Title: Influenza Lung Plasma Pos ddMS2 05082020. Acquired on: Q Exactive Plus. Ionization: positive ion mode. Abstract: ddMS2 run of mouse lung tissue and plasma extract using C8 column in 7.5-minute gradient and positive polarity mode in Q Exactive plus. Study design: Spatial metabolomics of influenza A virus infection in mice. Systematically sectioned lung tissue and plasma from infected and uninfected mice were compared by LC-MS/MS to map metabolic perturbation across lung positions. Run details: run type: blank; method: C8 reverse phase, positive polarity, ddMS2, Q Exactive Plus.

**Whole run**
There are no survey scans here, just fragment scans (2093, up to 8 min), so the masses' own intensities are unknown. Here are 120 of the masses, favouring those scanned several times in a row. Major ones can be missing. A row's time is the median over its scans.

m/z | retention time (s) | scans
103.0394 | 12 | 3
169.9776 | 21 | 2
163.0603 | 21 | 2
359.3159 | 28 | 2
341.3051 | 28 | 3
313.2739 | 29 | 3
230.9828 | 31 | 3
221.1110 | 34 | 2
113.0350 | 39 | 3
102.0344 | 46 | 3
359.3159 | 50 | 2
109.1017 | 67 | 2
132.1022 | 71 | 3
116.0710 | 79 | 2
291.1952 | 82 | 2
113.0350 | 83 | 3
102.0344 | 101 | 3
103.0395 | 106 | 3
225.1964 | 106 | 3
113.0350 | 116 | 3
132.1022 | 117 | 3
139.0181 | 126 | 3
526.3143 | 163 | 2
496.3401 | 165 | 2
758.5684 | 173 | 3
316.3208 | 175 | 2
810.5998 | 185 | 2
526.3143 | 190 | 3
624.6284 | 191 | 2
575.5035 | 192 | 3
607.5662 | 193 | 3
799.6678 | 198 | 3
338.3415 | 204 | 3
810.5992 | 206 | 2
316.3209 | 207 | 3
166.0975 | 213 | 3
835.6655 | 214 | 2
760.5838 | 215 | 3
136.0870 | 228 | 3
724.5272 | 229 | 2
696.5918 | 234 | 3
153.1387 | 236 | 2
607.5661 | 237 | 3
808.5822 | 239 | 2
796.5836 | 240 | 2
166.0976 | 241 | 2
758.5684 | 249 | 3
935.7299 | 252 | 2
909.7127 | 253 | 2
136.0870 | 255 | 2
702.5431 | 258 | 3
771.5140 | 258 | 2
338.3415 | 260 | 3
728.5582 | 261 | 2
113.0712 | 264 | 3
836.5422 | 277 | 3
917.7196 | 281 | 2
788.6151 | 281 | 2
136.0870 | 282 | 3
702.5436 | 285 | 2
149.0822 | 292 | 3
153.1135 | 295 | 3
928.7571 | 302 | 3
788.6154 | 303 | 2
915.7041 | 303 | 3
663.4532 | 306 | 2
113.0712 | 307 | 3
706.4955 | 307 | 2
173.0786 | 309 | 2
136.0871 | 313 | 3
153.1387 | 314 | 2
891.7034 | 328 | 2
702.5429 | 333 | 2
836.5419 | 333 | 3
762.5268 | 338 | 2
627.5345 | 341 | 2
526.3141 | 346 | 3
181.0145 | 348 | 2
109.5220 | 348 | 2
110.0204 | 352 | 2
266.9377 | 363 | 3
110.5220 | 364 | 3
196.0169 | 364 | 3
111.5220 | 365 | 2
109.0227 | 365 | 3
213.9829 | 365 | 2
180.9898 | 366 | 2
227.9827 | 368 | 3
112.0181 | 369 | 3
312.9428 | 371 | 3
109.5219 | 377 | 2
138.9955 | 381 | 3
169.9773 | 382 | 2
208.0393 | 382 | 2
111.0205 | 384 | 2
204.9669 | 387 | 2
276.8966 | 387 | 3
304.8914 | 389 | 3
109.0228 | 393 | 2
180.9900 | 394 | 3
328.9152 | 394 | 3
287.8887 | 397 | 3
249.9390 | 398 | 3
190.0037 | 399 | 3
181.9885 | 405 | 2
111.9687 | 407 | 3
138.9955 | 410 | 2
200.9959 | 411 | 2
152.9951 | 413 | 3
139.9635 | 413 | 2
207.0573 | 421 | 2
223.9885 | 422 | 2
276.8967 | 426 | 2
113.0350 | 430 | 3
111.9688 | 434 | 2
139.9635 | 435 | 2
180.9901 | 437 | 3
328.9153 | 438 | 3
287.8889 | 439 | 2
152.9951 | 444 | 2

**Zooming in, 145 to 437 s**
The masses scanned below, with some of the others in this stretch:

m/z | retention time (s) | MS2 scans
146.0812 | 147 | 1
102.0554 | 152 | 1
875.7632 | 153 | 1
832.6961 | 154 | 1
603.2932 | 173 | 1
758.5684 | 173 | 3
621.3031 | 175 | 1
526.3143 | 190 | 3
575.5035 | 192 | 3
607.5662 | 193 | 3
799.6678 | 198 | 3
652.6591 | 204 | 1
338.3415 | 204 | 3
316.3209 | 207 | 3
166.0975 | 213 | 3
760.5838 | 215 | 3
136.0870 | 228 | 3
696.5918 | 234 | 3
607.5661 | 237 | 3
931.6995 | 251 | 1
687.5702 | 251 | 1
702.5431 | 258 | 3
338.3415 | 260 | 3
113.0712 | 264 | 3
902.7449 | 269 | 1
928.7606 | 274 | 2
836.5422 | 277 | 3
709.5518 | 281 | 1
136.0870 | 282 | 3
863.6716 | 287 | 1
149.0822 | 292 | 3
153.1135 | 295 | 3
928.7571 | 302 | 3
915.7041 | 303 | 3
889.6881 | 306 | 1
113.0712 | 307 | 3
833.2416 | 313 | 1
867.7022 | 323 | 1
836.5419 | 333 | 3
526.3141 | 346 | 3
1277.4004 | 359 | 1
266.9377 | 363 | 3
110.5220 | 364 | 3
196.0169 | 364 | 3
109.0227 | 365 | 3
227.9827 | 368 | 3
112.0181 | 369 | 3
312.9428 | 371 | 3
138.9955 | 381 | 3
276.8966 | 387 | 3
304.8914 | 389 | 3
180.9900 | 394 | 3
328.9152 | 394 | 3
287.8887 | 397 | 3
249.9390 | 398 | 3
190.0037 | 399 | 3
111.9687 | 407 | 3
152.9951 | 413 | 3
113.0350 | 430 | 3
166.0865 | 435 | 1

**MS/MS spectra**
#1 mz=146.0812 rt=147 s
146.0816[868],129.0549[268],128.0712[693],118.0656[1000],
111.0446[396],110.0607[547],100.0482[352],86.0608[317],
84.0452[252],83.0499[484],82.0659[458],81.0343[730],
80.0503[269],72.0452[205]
Ion formula C6H12NO3+; adduct and structure open. Estimated probability 1.00.
Assigned peaks: 72.0452: C3H6NO+ (loss of C3H6O2); 80.0503: C5H6N+; 81.0343: C5H5O+; 82.0659: C5H8N+ (loss of CH2O2 + H2O); 83.0499: C5H7O+ (loss of CH5NO2); 84.0452: C4H6NO+ (loss of C2H6O2); 86.0608: C4H8NO+ (loss of C2H4O2); 110.0607: C6H8NO+ (loss of 2 H2O); 111.0446: C6H7O2+ (loss of H2O + NH3); 128.0712: C6H10NO2+ (loss of H2O); 129.0549: C6H9O3+ (loss of NH3); 146.0816: C6H12NO3+ precursor

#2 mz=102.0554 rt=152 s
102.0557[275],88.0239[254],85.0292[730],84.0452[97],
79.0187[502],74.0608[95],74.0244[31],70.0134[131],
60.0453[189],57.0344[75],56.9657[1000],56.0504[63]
Tentative composition C4H8NO2+. Some main peaks are unassigned, so the spectrum may be mixed.

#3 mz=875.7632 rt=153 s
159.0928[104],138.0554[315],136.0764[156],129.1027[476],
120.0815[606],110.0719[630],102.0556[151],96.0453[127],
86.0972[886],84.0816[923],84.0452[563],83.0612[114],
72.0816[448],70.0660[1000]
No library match. No confident formula. By mass alone: 159.0928 C10H11N2+, 136.0764 C8H10NO+, 120.0815 C8H10N+, 110.0719 C5H8N3+, 102.0556 C4H8NO2+, 96.0453 C5H6NO+, 86.0972 C5H12N+, 84.0816 C5H10N+, 84.0452 C4H6NO+, 83.0612 C4H7N2+, 72.0816 C4H10N+, 70.0660 C4H8N+.

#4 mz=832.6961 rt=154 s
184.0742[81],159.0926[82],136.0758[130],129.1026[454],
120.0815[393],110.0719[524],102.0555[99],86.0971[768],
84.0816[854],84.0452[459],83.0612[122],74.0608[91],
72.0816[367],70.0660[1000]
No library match. No confident formula. By mass alone: 159.0926 C10H11N2+, 120.0815 C8H10N+, 110.0719 C5H8N3+, 102.0555 C4H8NO2+, 86.0971 C5H12N+, 84.0816 C5H10N+, 84.0452 C4H6NO+, 83.0612 C4H7N2+, 74.0608 C3H8NO+, 72.0816 C4H10N+, 70.0660 C4H8N+.

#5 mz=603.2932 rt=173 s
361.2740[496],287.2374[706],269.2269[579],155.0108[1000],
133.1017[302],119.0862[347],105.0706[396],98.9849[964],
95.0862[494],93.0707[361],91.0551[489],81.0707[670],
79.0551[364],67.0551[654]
Tentative composition C29H48O11P+. Estimated probability 0.69.
Assigned peaks: 67.0551: C5H7+; 79.0551: C6H7+; 81.0707: C6H9+; 91.0551: C7H7+; 93.0707: C7H9+; 95.0862: C7H11+; 98.9849: H4O4P+; 105.0706: C8H9+; 119.0862: C9H11+; 133.1017: C10H13+; 155.0108: C3H8O5P+; 269.2269: C20H29+

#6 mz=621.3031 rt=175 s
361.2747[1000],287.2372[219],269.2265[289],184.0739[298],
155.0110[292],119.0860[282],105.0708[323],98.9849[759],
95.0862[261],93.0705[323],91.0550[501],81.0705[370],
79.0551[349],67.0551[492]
Tentatively the lipid LPI 20:4 (C29H49O12P, [M+H]+). Estimated probability 0.63.
Assigned peaks: 67.0551: C5H7+; 79.0551: C6H7+; 81.0705: C6H9+; 91.0550: C7H7+; 93.0705: C7H9+; 95.0862: C7H11+; 98.9849: H4O4P+; 105.0708: C8H9+; 119.0860: C9H11+; 155.0110: C3H8O5P+; 361.2747: C23H37O3+

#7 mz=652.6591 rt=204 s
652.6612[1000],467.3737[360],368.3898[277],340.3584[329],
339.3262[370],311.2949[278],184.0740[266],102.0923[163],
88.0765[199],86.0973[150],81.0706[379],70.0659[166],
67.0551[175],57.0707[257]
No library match. No confident formula. By mass alone: 102.0923 C5H12NO+, 88.0765 C4H10NO+, 86.0973 C5H12N+, 81.0706 C6H9+, 70.0659 C4H8N+, 67.0551 C5H7+, 57.0707 C4H9+.

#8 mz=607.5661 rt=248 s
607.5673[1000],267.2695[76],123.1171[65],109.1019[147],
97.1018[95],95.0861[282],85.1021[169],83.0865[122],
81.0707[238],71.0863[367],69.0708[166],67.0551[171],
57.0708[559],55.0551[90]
C39H75O4+; most likely C39H76O5 as [M+H-H2O]+. No structure assigned. Estimated probability 0.88. Likely class: Glycerolipids.
Assigned peaks: 55.0551: C4H7+; 57.0708: C4H9+; 67.0551: C5H7+; 69.0708: C5H9+; 71.0863: C5H11+; 81.0707: C6H9+; 83.0865: C6H11+; 85.1021: C6H13+; 95.0861: C7H11+; 97.1018: C7H13+; 109.1019: C8H13+; 123.1171: C9H15+; 267.2695: C18H35O+; 607.5673: C39H75O4+ precursor

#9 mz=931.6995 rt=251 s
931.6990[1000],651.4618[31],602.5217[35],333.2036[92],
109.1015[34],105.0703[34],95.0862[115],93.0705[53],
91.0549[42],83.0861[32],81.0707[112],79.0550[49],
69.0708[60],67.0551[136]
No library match. No confident formula. By mass alone: 109.1015 C8H13+, 105.0703 C8H9+, 95.0862 C7H11+, 93.0705 C7H9+, 91.0549 C7H7+, 83.0861 C6H11+, 81.0707 C6H9+, 79.0550 C6H7+, 69.0708 C5H9+, 67.0551 C5H7+.

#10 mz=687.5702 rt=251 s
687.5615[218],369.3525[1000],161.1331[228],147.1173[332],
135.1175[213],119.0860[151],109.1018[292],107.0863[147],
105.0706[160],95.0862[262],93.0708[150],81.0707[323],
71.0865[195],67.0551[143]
Tentatively the lipid CE 20:5;O (C47H74O3, [M+H]+). Estimated probability 0.66.
Assigned peaks: 67.0551: C5H7+; 71.0865: C5H11+; 81.0707: C6H9+; 93.0708: C7H9+; 95.0862: C7H11+; 105.0706: C8H9+; 107.0863: C8H11+; 109.1018: C8H13+; 119.0860: C9H11+; 135.1175: C10H15+; 147.1173: C11H15+; 161.1331: C12H17+; 369.3525: C27H45+

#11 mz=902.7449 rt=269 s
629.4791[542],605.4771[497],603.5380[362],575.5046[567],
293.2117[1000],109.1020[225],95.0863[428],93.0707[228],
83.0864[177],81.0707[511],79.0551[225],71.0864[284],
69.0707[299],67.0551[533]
Tentative composition C55H100NO8+.
Assigned peaks: 67.0551: C5H7+; 69.0707: C5H9+; 71.0864: C5H11+; 79.0551: C6H7+; 81.0707: C6H9+; 83.0864: C6H11+; 93.0707: C7H9+; 95.0863: C7H11+; 109.1020: C8H13+; 293.2117: C18H29O3+; 575.5046: C37H67O4+; 603.5380: C39H71O4+; 629.4791: C39H65O6+

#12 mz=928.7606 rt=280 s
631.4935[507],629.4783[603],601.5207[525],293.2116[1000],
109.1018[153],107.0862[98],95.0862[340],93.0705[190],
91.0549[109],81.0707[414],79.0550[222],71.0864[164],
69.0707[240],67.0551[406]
Tentative composition C57H102NO8+. Estimated probability 0.81.
Assigned peaks: 67.0551: C5H7+; 69.0707: C5H9+; 71.0864: C5H11+; 79.0550: C6H7+; 81.0707: C6H9+; 91.0549: C7H7+; 93.0705: C7H9+; 95.0862: C7H11+; 107.0862: C8H11+; 109.1018: C8H13+; 601.5207: C39H69O4+

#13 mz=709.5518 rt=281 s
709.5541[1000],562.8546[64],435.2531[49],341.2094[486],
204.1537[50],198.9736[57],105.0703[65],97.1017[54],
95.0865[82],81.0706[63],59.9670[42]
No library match. No confident formula. By mass alone: 105.0703 C8H9+, 97.1017 C7H13+, 95.0865 C7H11+, 81.0706 C6H9+.

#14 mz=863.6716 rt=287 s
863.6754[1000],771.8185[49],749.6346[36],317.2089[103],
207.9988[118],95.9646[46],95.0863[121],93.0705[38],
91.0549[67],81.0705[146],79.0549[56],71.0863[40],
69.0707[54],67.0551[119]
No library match. No confident formula. By mass alone: 95.0863 C7H11+, 93.0705 C7H9+, 91.0549 C7H7+, 81.0705 C6H9+, 79.0549 C6H7+, 71.0863 C5H11+, 69.0707 C5H9+, 67.0551 C5H7+.

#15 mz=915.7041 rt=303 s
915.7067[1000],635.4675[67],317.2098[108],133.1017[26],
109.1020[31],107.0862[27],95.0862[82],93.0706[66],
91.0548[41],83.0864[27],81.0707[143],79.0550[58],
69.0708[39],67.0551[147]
C57H96NaO7+; most likely C57H96O7 as [M+Na]+. No structure assigned. Estimated probability 0.81.
Assigned peaks: 67.0551: C5H7+; 69.0708: C5H9+; 79.0550: C6H7+; 81.0707: C6H9+; 83.0864: C6H11+; 91.0548: C7H7+; 93.0706: C7H9+; 95.0862: C7H11+; 107.0862: C8H11+; 109.1020: C8H13+; 133.1017: C10H13+; 317.2098: C18H30NaO3+; 635.4675: C39H64NaO5+; 915.7067: C57H96NaO7+ precursor

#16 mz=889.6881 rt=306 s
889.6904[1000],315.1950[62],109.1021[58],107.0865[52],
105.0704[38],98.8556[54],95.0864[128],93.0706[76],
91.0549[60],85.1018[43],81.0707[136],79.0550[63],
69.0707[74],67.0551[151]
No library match. No confident formula. By mass alone: 109.1021 C8H13+, 107.0865 C8H11+, 105.0704 C8H9+, 95.0864 C7H11+, 93.0706 C7H9+, 91.0549 C7H7+, 85.1018 C6H13+, 81.0707 C6H9+, 79.0550 C6H7+, 69.0707 C5H9+, 67.0551 C5H7+.

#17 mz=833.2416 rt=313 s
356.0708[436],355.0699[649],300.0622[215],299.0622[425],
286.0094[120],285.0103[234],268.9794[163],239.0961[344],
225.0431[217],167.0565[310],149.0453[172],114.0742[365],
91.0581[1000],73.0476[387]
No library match. No confident formula. By mass alone: 149.0453 C5H9O5+.

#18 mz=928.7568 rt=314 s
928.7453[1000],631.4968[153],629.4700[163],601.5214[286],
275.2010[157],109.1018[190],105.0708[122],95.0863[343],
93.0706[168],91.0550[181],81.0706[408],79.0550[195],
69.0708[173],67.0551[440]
Tentative composition C57H102NO8+. Estimated probability 0.88.
Assigned peaks: 67.0551: C5H7+; 69.0708: C5H9+; 79.0550: C6H7+; 81.0706: C6H9+; 91.0550: C7H7+; 93.0706: C7H9+; 95.0863: C7H11+; 105.0708: C8H9+; 109.1018: C8H13+; 601.5214: C39H69O4+; 629.4700: C38H63NO6+•; 631.4968: C39H67O6+

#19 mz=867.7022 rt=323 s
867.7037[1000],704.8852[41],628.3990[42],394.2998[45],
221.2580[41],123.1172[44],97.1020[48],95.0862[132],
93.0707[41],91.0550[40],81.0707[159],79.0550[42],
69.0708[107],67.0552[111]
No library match. No confident formula. By mass alone: 123.1172 C9H15+, 97.1020 C7H13+, 95.0862 C7H11+, 93.0707 C7H9+, 91.0550 C7H7+, 81.0707 C6H9+, 79.0550 C6H7+, 69.0708 C5H9+, 67.0552 C5H7+.

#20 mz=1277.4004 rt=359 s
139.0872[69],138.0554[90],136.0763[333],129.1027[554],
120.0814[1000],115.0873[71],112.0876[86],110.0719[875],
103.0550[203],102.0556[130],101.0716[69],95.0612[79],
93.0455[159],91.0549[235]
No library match. No confident formula. By mass alone: 139.0872 C7H11N2O+, 136.0763 C8H10NO+, 120.0814 C8H10N+, 115.0873 C5H11N2O+, 112.0876 C5H10N3+, 110.0719 C5H8N3+, 103.0550 C8H7+, 102.0556 C4H8NO2+, 101.0716 C4H9N2O+, 95.0612 C5H7N2+, 93.0455 C5H5N2+, 91.0549 C7H7+.

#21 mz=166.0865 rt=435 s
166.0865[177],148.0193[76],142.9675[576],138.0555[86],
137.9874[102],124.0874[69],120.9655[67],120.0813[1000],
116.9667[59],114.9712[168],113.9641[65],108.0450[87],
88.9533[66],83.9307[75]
C9H12NO2+; most likely C9H11NO2 as [M+H]+. No structure assigned. Estimated probability 0.90.
Assigned peaks: 108.0450: C6H6NO+ (loss of C3H6O); 120.0813: C8H10N+ (loss of CH2O2); 138.0555: C7H8NO2+ (loss of C2H4); 166.0865: C9H12NO2+ precursor

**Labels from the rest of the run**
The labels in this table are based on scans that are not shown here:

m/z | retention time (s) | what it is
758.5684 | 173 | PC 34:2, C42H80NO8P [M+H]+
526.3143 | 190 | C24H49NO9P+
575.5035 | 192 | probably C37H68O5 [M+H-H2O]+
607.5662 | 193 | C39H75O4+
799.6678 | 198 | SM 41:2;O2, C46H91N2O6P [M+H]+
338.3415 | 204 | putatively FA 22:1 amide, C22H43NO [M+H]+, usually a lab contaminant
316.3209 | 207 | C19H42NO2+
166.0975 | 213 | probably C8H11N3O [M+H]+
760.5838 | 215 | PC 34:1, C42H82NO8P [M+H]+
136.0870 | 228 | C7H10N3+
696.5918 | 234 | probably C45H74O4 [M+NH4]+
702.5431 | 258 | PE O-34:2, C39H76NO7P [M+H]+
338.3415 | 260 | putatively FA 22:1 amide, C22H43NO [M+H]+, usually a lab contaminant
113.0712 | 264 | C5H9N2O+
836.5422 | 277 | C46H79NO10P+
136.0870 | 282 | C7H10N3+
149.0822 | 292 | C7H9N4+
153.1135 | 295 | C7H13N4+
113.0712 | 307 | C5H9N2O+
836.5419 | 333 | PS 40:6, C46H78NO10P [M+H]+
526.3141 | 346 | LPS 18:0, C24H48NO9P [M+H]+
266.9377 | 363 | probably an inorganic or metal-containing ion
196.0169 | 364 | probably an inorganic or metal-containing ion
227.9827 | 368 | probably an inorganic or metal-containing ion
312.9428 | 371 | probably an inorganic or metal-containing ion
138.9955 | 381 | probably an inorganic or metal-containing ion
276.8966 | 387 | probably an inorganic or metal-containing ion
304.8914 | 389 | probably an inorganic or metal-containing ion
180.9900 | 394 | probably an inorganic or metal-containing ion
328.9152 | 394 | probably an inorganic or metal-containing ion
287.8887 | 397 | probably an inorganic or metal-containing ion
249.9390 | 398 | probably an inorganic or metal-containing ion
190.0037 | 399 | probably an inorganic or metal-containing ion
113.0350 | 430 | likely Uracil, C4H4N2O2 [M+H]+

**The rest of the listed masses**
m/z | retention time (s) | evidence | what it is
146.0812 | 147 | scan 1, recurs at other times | C6H12NO3+ (perhaps background, or a peak's tail)
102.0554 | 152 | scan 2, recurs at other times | tentatively C4H8NO2+ (the spectrum may be mixed) (perhaps background, or a peak's tail)
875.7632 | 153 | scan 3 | unknown
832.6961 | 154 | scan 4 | unknown
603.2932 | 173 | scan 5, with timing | probably [M+H-H2O]+ of the molecule that gives 621.3031 (tentatively LPI 20:4)
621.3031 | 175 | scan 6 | tentatively LPI 20:4, C29H49O12P [M+H]+
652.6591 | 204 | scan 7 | unknown
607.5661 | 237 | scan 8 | probably C39H76O5 [M+H-H2O]+
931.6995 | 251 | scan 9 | unknown
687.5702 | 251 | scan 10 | tentatively CE 20:5;O, C47H74O3 [M+H]+
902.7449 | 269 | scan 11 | tentatively C55H100NO8+
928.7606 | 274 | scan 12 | tentatively C57H102NO8+
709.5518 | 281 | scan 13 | unknown
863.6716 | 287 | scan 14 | unknown
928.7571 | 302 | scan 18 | tentatively C57H102NO8+
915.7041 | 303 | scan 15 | probably C57H96O7 [M+Na]+
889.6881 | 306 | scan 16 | unknown
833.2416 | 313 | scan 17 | unknown
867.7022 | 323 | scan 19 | unknown
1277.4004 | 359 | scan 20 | unknown
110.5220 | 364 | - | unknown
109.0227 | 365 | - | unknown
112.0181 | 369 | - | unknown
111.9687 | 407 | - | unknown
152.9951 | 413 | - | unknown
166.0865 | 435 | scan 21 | probably C9H11NO2 [M+H]+

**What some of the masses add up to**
- At 175 s, 2 masses probably come from one molecule, tentatively LPI 20:4 (C29H49O12P): 621.3031 [M+H]+ and 603.2932 [M+H-H2O]+.